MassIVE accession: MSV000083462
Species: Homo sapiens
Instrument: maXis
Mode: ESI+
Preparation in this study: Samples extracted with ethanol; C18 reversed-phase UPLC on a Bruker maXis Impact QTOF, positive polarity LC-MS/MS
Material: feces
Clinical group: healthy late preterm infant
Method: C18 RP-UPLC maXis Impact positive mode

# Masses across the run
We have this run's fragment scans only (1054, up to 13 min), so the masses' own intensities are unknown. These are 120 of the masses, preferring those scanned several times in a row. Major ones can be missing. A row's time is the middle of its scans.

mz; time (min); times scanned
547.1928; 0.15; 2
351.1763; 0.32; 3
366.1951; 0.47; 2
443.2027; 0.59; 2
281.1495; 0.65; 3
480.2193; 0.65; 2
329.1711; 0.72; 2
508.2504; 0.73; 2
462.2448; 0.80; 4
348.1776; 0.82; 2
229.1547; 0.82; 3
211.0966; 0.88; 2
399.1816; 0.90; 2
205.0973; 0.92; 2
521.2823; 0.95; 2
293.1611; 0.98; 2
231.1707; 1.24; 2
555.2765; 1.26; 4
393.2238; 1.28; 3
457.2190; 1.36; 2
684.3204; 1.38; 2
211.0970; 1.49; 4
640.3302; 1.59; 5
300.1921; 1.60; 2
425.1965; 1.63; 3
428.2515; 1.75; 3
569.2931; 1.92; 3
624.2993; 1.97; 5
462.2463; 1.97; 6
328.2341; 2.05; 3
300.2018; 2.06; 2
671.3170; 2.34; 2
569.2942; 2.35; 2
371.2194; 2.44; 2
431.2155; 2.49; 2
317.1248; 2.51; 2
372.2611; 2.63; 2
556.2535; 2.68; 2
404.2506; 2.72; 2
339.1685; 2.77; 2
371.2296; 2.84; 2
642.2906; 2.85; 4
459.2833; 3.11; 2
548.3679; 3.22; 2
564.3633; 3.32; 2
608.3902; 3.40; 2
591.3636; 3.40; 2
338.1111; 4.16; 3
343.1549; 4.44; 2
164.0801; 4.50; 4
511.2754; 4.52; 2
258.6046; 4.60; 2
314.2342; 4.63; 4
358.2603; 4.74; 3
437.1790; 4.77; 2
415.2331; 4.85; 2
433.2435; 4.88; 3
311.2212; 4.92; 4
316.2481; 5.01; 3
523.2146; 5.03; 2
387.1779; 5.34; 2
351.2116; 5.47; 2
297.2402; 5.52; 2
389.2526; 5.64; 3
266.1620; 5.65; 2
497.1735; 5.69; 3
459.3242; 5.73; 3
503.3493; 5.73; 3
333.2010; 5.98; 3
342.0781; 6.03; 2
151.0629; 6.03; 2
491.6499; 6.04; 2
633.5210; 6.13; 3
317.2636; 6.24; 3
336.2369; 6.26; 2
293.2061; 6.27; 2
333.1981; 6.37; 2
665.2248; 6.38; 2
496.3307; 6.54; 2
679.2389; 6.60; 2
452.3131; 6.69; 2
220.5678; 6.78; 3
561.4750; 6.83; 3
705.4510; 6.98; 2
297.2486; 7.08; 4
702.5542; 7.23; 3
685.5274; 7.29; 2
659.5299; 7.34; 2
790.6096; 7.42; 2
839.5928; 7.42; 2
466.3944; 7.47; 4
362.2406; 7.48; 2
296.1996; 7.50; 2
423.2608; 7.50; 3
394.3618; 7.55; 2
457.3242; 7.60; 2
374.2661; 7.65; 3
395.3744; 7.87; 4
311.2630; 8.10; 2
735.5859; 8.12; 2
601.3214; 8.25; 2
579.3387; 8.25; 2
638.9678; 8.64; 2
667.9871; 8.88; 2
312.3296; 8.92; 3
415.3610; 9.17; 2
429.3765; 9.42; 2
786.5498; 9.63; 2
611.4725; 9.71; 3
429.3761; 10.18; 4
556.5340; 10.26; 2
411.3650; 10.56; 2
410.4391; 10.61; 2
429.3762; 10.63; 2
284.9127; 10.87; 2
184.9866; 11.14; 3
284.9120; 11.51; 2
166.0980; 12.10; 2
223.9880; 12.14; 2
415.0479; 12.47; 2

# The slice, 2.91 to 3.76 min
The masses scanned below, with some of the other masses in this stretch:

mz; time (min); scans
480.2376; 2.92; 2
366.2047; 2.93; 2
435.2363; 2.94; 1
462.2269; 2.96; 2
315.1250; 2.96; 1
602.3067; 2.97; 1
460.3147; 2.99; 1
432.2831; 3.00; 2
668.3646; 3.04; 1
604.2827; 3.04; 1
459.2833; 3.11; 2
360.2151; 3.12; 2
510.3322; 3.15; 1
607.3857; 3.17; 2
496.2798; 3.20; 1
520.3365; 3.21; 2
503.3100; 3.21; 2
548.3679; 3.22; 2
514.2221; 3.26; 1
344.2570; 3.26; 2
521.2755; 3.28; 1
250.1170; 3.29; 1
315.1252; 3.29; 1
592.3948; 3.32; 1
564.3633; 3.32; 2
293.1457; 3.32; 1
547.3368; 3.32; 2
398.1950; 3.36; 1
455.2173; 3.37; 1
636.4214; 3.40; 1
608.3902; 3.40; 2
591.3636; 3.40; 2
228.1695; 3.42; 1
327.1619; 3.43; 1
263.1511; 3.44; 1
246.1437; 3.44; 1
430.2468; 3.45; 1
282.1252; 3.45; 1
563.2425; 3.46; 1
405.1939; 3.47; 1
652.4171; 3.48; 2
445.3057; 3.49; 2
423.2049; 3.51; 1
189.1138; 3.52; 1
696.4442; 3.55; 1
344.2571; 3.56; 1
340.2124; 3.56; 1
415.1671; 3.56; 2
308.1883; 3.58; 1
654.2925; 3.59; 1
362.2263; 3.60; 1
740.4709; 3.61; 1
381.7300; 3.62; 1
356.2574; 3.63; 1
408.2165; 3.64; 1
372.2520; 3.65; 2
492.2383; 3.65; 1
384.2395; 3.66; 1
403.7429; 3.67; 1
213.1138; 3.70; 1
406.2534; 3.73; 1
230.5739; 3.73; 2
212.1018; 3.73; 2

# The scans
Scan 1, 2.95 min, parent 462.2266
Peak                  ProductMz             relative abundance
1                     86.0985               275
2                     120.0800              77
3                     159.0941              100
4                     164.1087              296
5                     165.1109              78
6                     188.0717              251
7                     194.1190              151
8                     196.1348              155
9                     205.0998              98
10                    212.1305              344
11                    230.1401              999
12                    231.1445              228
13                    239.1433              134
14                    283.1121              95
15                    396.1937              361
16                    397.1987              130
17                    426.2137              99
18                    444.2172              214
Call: Tentative composition C23H32N3O7+. Another ion of the same compound would help confirm this.
Peaks: 86.0985 C5H12N+; 120.0800 C8H10N+; 159.0941 C10H11N2+; 164.1087 C10H14NO+; 188.0717 C11H10NO2+; 194.1190 C11H16NO2+; 196.1348 C11H18NO2+; 205.0998 C11H13N2O2+; 212.1305 C11H18NO3+; 230.1401 C11H20NO4+; 239.1433 C17H19O+; 396.1937 C22H26N3O4+; 444.2172 C23H30N3O6+ loss of H2O

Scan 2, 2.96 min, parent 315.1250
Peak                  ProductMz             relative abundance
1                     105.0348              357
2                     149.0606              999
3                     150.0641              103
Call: [M+H]+ of C18H18O5; best candidate, uncertain: Diethylene glycol dibenzoate, O=C(OCCOCCOC(=O)c1ccccc1)c1ccccc1.
Candidates for C18H18O5 [M+H]+, with the chance of each: Diethylene glycol dibenzoate, O=C(OCCOCCOC(=O)c1ccccc1)c1ccccc1: 56%; something else: 44%
Peaks: 105.0348 C7H5O+; 149.0606 C9H9O2+

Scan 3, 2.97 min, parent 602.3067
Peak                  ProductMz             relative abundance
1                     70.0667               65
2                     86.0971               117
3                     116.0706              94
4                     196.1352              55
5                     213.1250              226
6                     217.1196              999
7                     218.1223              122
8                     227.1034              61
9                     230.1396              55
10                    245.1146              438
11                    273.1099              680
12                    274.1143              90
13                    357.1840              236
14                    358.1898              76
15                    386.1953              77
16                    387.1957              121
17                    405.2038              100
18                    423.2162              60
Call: Likely formula C26H43N5O11 ([M+H]+, ion C26H44N5O11+). This scan alone may not settle the call.
Peaks: 70.0667 C4H8N+; 86.0971 C5H12N+; 116.0706 C5H10NO2+; 196.1352 C11H18NO2+; 213.1250 C10H17N2O3+; 217.1196 C9H17N2O4+; 227.1034 C10H15N2O4+; 245.1146 C10H17N2O5+; 273.1099 C11H17N2O6+; 386.1953 C17H28N3O7+; 387.1957 C14H31N2O10+; 423.2162 C21H31N2O7+

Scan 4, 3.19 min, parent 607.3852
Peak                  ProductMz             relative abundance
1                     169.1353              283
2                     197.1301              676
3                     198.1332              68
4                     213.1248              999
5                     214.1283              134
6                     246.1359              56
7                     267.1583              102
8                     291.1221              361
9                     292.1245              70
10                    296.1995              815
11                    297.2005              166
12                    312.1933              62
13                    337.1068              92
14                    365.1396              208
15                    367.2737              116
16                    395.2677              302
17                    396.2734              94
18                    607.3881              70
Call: [M+H]+ of C30H50N6O7; a weak lead is CC(C)C(NC(=O)C1CCCN1)C(=O)NC(C(=O)NC(C(=O)N1CCCC1C(=O)N1CCCC1C(=O)O)C(C)C)C(C)C or something close to it. Class: Polypeptides.
Peaks: 169.1353 C9H17N2O+; 197.1301 C10H17N2O2+; 213.1248 C10H17N2O3+; 312.1933 C15H26N3O4+; 337.1068 C15H17N2O7+; 365.1396 C17H21N2O7+; 607.3881 C30H51N6O7+ precursor

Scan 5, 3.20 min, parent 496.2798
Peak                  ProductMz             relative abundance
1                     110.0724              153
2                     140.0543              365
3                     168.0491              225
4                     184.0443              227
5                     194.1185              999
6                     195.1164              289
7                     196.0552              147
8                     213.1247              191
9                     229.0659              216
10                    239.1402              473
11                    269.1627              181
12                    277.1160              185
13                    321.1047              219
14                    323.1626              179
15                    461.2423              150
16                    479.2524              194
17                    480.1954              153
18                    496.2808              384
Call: Losses from the precursor: NH3 to 479.2524, H2O + NH3 to 461.2423. No formula scored well. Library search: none.

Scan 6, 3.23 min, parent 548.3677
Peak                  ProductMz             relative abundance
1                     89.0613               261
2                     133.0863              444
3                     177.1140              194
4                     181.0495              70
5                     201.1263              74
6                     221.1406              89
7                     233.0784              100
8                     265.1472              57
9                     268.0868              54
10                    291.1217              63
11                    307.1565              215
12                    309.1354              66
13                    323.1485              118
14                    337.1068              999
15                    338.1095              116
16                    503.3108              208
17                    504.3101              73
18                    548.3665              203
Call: Tentative composition C24H54NO12+. This scan alone may not settle the call. Much of the strong signal is not assigned to this ion.

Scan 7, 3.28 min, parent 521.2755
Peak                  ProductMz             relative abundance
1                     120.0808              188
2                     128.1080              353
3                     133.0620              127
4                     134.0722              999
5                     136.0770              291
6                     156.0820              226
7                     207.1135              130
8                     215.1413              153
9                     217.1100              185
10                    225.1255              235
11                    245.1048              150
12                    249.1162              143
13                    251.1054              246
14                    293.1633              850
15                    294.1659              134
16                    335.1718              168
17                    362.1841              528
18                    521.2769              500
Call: Candidate ion formulas, none certain: C23H41N2O11+ 0.16. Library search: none.

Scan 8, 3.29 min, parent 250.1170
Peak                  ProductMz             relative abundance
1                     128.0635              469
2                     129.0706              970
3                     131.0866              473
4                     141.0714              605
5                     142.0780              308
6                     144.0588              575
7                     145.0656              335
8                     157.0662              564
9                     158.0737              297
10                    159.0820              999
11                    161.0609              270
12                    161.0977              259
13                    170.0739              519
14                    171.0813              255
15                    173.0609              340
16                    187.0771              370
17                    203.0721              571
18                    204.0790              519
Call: Ion formula C14H17O4+; adduct and structure open. The selected precursor is its M+1 isotope peak.

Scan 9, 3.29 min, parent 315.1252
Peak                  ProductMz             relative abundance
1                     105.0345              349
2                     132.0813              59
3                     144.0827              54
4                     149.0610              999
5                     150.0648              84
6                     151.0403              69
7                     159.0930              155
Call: [M+H]+ of C18H18O5; best candidate, uncertain: Diethylene glycol dibenzoate, O=C(OCCOCCOC(=O)c1ccccc1)c1ccccc1.
Candidates for C18H18O5 [M+H]+, with the chance of each: Diethylene glycol dibenzoate, O=C(OCCOCCOC(=O)c1ccccc1)c1ccccc1: 54%; something else: 46%
Peaks: 105.0345 C7H5O+; 149.0610 C9H9O2+; 151.0403 C8H7O3+

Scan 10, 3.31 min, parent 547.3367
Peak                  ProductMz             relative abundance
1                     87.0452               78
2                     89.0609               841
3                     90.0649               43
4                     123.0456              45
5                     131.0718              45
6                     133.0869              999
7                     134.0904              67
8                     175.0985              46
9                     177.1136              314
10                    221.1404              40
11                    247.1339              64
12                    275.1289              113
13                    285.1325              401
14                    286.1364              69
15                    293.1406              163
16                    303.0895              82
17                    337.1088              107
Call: [M+H]+ of C24H50O13, probably dodecaethylene glycol, OCCOCCOCCOCCOCCOCCOCCOCCOCCOCCOCCOCCO. Class: Organooxygen compounds.
Candidates for C24H50O13 [M+H]+, with the chance of each: dodecaethylene glycol, OCCOCCOCCOCCOCCOCCOCCOCCOCCOCCOCCOCCO: 75%; something else: 25%
Peaks: 87.0452 C4H7O2+; 89.0609 C4H9O2+ (piece *CCOCCO); 123.0456 C7H7O2+; 131.0718 C6H11O3+; 133.0869 C6H13O3+ (piece *CCOCCOCCO); 175.0985 C8H15O4+; 177.1136 C8H17O4+ (piece *CCOCCOCCOCCO); 221.1404 C10H21O5+ (piece *CCOCCOCCOCCOCCO); 247.1339 C15H19O3+; 275.1289 C16H19O4+; 285.1325 C14H21O6+; 293.1406 C16H21O5+

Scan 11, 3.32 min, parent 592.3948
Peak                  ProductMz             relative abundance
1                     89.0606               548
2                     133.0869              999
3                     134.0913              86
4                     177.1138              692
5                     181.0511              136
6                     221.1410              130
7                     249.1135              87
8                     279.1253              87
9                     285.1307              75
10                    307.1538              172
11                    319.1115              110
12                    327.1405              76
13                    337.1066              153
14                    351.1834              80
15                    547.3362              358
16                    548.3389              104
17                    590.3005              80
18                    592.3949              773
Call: [M+NH4]+ of C26H54O13; a weak lead is OCCOCCOCCOCCOCCOCCCCOCCOCCOCCOCCOCCOCCO or something close to it. Class: Organooxygen compounds.
Peaks: 89.0606 C4H9O2+; 133.0869 C6H13O3+; 177.1138 C8H17O4+; 181.0511 C9H9O4+; 221.1410 C10H21O5+; 249.1135 C14H17O4+; 279.1253 C15H19O5+; 307.1538 C17H23O5+; 547.3362 C24H51O13+ loss of C2H7N; 592.3949 C26H58NO13+ precursor

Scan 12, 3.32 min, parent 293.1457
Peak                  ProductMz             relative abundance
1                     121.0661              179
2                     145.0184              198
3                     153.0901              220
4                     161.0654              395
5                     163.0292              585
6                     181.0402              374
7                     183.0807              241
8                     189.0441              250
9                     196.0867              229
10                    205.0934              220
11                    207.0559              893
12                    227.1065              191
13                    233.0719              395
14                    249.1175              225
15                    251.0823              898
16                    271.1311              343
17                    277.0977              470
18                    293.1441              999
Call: Reads as calcium adduct ion (CaC15H25O3+).

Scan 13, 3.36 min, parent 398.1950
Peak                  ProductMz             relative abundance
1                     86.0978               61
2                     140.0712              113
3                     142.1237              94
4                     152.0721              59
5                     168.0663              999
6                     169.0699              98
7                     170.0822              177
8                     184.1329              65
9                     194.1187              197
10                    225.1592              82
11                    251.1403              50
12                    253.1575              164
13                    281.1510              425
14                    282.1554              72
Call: Low-mass fragments fit 86.0978 C5H12N+. Candidate ion formulas, none certain: C18H28N3O7+ 0.15. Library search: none.

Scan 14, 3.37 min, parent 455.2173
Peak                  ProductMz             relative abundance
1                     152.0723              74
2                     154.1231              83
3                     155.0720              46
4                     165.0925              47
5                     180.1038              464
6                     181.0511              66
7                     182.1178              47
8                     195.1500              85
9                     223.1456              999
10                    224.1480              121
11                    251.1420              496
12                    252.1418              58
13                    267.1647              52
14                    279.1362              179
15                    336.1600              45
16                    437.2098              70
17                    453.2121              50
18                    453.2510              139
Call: Tentative composition C20H36N2NaO6S+. Another ion of the same compound would help confirm this.
Peaks: 152.0723 C8H10NO2+; 154.1231 C9H16NO+; 155.0720 C8H11O3+; 165.0925 C10H13O2+; 180.1038 C10H14NO2+; 181.0511 C9H9O4+; 267.1647 C12H27O4S+; 437.2098 C20H34N2NaO5S+ loss of H2O

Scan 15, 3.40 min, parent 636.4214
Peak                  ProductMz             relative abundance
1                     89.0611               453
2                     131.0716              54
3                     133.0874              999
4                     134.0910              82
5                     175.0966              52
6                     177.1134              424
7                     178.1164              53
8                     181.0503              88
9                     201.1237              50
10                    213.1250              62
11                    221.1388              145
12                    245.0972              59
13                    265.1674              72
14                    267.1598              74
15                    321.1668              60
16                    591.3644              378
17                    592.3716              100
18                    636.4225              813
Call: Likely formula C28H58O14 ([M+NH4]+, ion C28H62NO14+).
Candidates for C28H58O14 [M+NH4]+, with the chance of each: CCOCCOCCOCCOCCOCCOCCOCCOCCOCCOCCOCCOCCOCCO: 44%; something else: 56%
Peaks: 89.0611 C4H9O2+; 131.0716 C6H11O3+; 133.0874 C6H13O3+; 175.0966 C8H15O4+; 177.1134 C8H17O4+; 181.0503 C9H9O4+; 221.1388 C10H21O5+; 245.0972 C18H13O+; 265.1674 C12H25O6+; 267.1598 C15H23O4+; 591.3644 C26H55O14+ loss of C2H7N; 636.4225 C28H62NO14+ precursor

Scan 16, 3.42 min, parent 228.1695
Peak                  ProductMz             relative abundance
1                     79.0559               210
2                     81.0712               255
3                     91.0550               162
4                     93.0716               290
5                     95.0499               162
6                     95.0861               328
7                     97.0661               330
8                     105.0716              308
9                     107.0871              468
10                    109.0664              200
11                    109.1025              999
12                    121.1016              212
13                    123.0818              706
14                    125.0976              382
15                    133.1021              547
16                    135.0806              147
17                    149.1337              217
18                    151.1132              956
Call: Likely formula C13H22O3 ([M+H]+, ion C13H23O3+). The selected precursor is its M+1 isotope peak.

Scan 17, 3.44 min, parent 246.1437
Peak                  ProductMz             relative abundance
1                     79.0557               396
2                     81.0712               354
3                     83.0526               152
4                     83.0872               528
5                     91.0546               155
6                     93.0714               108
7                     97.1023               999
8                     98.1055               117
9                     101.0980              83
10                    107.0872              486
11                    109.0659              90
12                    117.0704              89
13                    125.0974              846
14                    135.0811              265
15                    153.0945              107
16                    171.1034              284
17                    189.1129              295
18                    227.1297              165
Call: Tentative composition C12H21O5+. The selected precursor is its M+1 isotope peak.

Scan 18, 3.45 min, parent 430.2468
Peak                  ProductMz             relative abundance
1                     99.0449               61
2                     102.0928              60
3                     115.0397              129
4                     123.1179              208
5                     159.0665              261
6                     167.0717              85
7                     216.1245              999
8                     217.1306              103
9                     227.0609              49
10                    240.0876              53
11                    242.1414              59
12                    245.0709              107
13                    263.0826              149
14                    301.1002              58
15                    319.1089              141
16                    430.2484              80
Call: [M+H]+ of C21H35NO8, probably COC(=O)CCC(=O)OCCN1C(C)(C)CC(OC(=O)CCC(=O)OC)CC1(C)C.
Candidates for C21H35NO8 [M+H]+, with the chance of each: COC(=O)CCC(=O)OCCN1C(C)(C)CC(OC(=O)CCC(=O)OC)CC1(C)C: 75%; something else: 25%
Peaks: 99.0449 C5H7O2+; 102.0928 C5H12NO+; 115.0397 C5H7O3+ (piece *C(=O)CCC(=O)OC); 123.1179 C9H15+; 159.0665 C7H11O4+ (piece *CCOC(=O)CCC(=O)OC); 167.0717 C9H11O3+; 216.1245 C10H18NO4+; 240.0876 C11H14NO5+; 242.1414 C12H20NO4+; 430.2484 C21H36NO8+ precursor

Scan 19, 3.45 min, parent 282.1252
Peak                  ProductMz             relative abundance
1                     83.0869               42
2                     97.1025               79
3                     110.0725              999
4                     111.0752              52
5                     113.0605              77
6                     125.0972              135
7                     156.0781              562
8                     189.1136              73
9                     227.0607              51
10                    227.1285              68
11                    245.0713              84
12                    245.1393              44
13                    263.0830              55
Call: Candidate ion formulas, none certain: C16H16N3O2+ 0.70. Top candidate: [M+H]+ of C16H15N3O2. Under C16H16N3O2+: peaks explained: 156.0781 C6H10N3O2+, 113.0605 C6H9O2+, 110.0725 C5H8N3+, 83.0869 C6H11+. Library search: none.

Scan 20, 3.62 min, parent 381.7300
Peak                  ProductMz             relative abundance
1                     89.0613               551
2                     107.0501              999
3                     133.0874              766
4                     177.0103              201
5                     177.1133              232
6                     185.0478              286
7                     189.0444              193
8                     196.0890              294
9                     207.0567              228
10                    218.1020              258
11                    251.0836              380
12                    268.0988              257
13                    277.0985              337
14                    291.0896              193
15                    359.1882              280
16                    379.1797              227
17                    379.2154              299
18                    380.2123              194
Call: Low-mass fragments fit 89.0613 C4H9O2+. Possible markers: 89.0613 (polyethylene glycol unit). No formula scored well. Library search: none.

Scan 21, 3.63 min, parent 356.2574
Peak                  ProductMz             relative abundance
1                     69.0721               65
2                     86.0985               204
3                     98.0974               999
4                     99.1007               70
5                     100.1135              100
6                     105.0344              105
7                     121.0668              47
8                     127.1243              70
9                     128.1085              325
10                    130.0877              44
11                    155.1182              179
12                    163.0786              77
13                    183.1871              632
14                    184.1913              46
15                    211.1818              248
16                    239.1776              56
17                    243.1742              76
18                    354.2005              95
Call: Tentative composition C18H34N3O4+.
Peaks: 69.0721 C5H9+; 86.0985 C5H12N+; 98.0974 C6H12N+; 100.1135 C6H14N+; 105.0344 C7H5O+; 121.0668 C8H9O+; 127.1243 C7H15N2+; 128.1085 C7H14NO+; 130.0877 C6H12NO2+; 155.1182 C8H15N2O+; 183.1871 C11H23N2+; 211.1818 C12H23N2O+; 239.1776 C13H23N2O2+

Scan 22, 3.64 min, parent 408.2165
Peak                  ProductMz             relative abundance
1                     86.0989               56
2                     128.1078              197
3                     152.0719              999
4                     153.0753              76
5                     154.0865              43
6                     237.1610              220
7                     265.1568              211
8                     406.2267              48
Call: Candidate ion formulas, none certain: C18H35NO7P+ 0.72; C20H30N3O6+ 0.14. Top candidate: [M+H]+ of C18H34NO7P. Under C18H35NO7P+: fragments: 265.1568 C12H26O4P+, 237.1610 C11H26O3P+, 154.0865 C8H12NO2+, 152.0719 C8H10NO2+, 128.1078 C7H14NO+. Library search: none.

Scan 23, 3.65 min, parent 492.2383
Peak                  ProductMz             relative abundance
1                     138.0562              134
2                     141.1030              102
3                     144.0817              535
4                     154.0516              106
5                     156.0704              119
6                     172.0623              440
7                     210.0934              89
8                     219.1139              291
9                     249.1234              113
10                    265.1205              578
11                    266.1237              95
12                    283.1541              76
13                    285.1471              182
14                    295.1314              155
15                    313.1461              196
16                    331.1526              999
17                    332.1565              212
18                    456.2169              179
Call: Likely formula C24H33N3O8 ([M+H]+, ion C24H34N3O8+).
Peaks: 138.0562 C7H8NO2+; 141.1030 C7H13N2O+; 144.0817 C10H10N+; 154.0516 C7H8NO3+; 172.0623 C7H10NO4+; 210.0934 C14H12NO+; 219.1139 C12H15N2O2+; 249.1234 C13H17N2O3+; 265.1205 C13H17N2O4+; 313.1461 C19H21O4+; 456.2169 C24H30N3O6+ loss of 2 H2O

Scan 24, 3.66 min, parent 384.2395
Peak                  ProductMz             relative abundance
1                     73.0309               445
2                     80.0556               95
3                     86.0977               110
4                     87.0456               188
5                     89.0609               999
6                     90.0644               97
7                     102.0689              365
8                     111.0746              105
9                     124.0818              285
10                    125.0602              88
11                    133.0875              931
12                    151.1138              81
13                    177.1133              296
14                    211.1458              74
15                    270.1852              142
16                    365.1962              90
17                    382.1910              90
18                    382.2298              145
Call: Low-mass fragments fit 89.0609 C4H9O2+, 87.0456 C4H7O2+, 86.0977 C5H12N+. Possible markers: 89.0609 (polyethylene glycol unit). No formula scored well. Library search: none.

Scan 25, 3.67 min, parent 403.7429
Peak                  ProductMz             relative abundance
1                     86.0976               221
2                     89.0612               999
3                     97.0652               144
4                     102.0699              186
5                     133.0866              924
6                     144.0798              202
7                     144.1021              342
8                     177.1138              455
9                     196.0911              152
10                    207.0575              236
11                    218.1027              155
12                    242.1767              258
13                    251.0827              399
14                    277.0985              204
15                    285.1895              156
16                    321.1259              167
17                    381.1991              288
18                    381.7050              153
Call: Low-mass fragments fit 89.0612 C4H9O2+, 86.0976 C5H12N+. Possible markers: 89.0612 (polyethylene glycol unit), 86.0976 (leucine or isoleucine immonium). No formula scored well. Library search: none.

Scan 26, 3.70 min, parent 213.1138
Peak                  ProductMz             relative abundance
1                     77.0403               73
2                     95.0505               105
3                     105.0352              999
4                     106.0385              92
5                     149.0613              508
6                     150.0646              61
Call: Tentative composition C11H17O4+. This scan alone may not settle the call.
Peaks: 77.0403 C6H5+; 95.0505 C6H7O+; 105.0352 C7H5O+; 149.0613 C9H9O2+

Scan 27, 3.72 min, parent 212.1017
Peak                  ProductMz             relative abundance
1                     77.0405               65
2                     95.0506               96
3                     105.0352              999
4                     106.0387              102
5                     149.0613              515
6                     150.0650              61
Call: [M+H]+ of C11H14O4; best candidate, uncertain: 2-(2-Hydroxyethoxy)ethyl benzoate, O=C(OCCOCCO)c1ccccc1. Class: Benzene and substituted derivatives. The selected precursor is its M+1 isotope peak.

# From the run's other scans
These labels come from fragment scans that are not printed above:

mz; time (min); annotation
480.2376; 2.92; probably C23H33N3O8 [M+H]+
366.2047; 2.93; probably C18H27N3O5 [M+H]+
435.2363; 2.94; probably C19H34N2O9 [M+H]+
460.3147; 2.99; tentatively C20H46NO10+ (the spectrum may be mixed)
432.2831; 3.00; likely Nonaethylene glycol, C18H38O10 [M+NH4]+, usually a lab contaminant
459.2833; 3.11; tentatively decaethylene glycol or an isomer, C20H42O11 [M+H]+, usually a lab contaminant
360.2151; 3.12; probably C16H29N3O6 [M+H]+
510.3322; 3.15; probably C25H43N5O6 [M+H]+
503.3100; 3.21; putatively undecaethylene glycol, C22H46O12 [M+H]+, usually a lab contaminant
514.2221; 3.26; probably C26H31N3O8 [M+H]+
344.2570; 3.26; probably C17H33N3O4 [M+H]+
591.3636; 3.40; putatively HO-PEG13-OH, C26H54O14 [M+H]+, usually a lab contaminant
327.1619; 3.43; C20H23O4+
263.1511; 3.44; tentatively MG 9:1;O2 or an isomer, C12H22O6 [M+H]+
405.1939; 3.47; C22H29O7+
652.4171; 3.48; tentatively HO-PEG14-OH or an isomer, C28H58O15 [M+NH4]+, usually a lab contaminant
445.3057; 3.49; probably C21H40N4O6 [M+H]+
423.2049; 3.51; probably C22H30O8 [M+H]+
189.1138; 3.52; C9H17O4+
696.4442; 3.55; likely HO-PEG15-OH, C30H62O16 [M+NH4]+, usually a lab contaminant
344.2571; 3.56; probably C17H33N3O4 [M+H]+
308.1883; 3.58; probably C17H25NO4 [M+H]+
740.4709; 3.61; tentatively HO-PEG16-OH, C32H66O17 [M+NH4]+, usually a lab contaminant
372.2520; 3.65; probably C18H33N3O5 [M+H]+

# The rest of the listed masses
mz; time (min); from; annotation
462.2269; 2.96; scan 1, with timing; probably [M+H-H2O]+ of the molecule that gives 480.2376 (C23H33N3O8)
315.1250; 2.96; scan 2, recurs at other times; tentatively Diethylene glycol dibenzoate, C18H18O5 [M+H]+, usually a lab contaminant (perhaps background, or a peak's tail)
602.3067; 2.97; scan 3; probably C26H43N5O11 [M+H]+
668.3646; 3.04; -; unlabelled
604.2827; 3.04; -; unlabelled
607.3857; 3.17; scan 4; tentatively CC(C)C(NC(=O)C1CCCN1)C(=O)NC(C(=O)NC(C(=O)N1CCCC1C(=O)N1CCCC1C(=O)O)C(C)C)C(C)C or an isomer, C30H50N6O7 [M+H]+
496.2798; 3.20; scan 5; unlabelled
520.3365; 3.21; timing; probably [M+NH4]+ of the molecule that gives 503.3100 (putatively undecaethylene glycol), usually a lab contaminant
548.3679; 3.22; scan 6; tentatively C24H54NO12+ (the spectrum may be mixed)
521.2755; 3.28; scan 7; unlabelled
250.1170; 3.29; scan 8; perhaps an isotope peak of C14H17O4+
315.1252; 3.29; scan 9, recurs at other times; tentatively Diethylene glycol dibenzoate, C18H18O5 [M+H]+, usually a lab contaminant (perhaps background, or a peak's tail)
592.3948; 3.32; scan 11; tentatively OCCOCCOCCOCCOCCOCCCCOCCOCCOCCOCCOCCOCCO or an isomer, C26H54O13 [M+NH4]+, usually a lab contaminant
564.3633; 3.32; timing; probably [M+NH4]+ of the molecule that gives 547.3368 (likely dodecaethylene glycol), usually a lab contaminant
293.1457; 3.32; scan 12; probably a calcium adduct ion
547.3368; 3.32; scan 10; likely dodecaethylene glycol, C24H50O13 [M+H]+, usually a lab contaminant
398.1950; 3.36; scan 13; unlabelled
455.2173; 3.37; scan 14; tentatively C20H36N2NaO6S+
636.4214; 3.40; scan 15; probably C28H58O14 [M+NH4]+
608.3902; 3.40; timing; probably [M+NH4]+ of the molecule that gives 591.3636 (putatively HO-PEG13-OH), usually a lab contaminant
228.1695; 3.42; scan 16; perhaps an isotope peak of C13H23O3+
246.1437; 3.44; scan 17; perhaps an isotope peak of C12H21O5+
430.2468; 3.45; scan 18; likely COC(=O)CCC(=O)OCCN1C(C)(C)CC(OC(=O)CCC(=O)OC)CC1(C)C, C21H35NO8 [M+H]+, usually a lab contaminant
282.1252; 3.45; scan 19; unlabelled
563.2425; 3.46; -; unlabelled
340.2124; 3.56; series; likely a PEG-type polymer or detergent, one of a series with steps of C2H4O
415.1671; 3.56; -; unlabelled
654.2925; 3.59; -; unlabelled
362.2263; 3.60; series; likely a PEG-type polymer or detergent, one of a series with steps of C2H4O
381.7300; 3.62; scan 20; unlabelled
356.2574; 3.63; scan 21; tentatively C18H34N3O4+
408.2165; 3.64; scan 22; unlabelled
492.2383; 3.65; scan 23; probably C24H33N3O8 [M+H]+
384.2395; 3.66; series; likely a PEG-type polymer or detergent, one of a series with steps of C2H4O
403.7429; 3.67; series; likely a PEG-type polymer or detergent, one of a series with steps of C2H4O
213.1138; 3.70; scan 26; tentatively C11H17O4+
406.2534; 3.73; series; likely a PEG-type polymer or detergent, one of a series with steps of C2H4O
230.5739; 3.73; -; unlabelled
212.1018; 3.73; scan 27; perhaps an isotope peak of C11H15O4+

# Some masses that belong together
- At 2.92 min, 2 masses probably come from one molecule, C23H33N3O8: 480.2376 [M+H]+ and 462.2269 [M+H-H2O]+.
- At 3.21 min, 2 masses probably come from one molecule, putatively undecaethylene glycol (C22H46O12), usually a lab contaminant: 503.3100 [M+H]+ and 520.3365 [M+NH4]+.
- At 3.32 min, 2 masses probably come from one molecule, likely dodecaethylene glycol (C24H50O13), usually a lab contaminant: 547.3368 [M+H]+ and 564.3633 [M+NH4]+.
- At 3.40 min, 2 masses probably come from one molecule, putatively HO-PEG13-OH (C26H54O14), usually a lab contaminant: 591.3636 [M+H]+ and 608.3902 [M+NH4]+.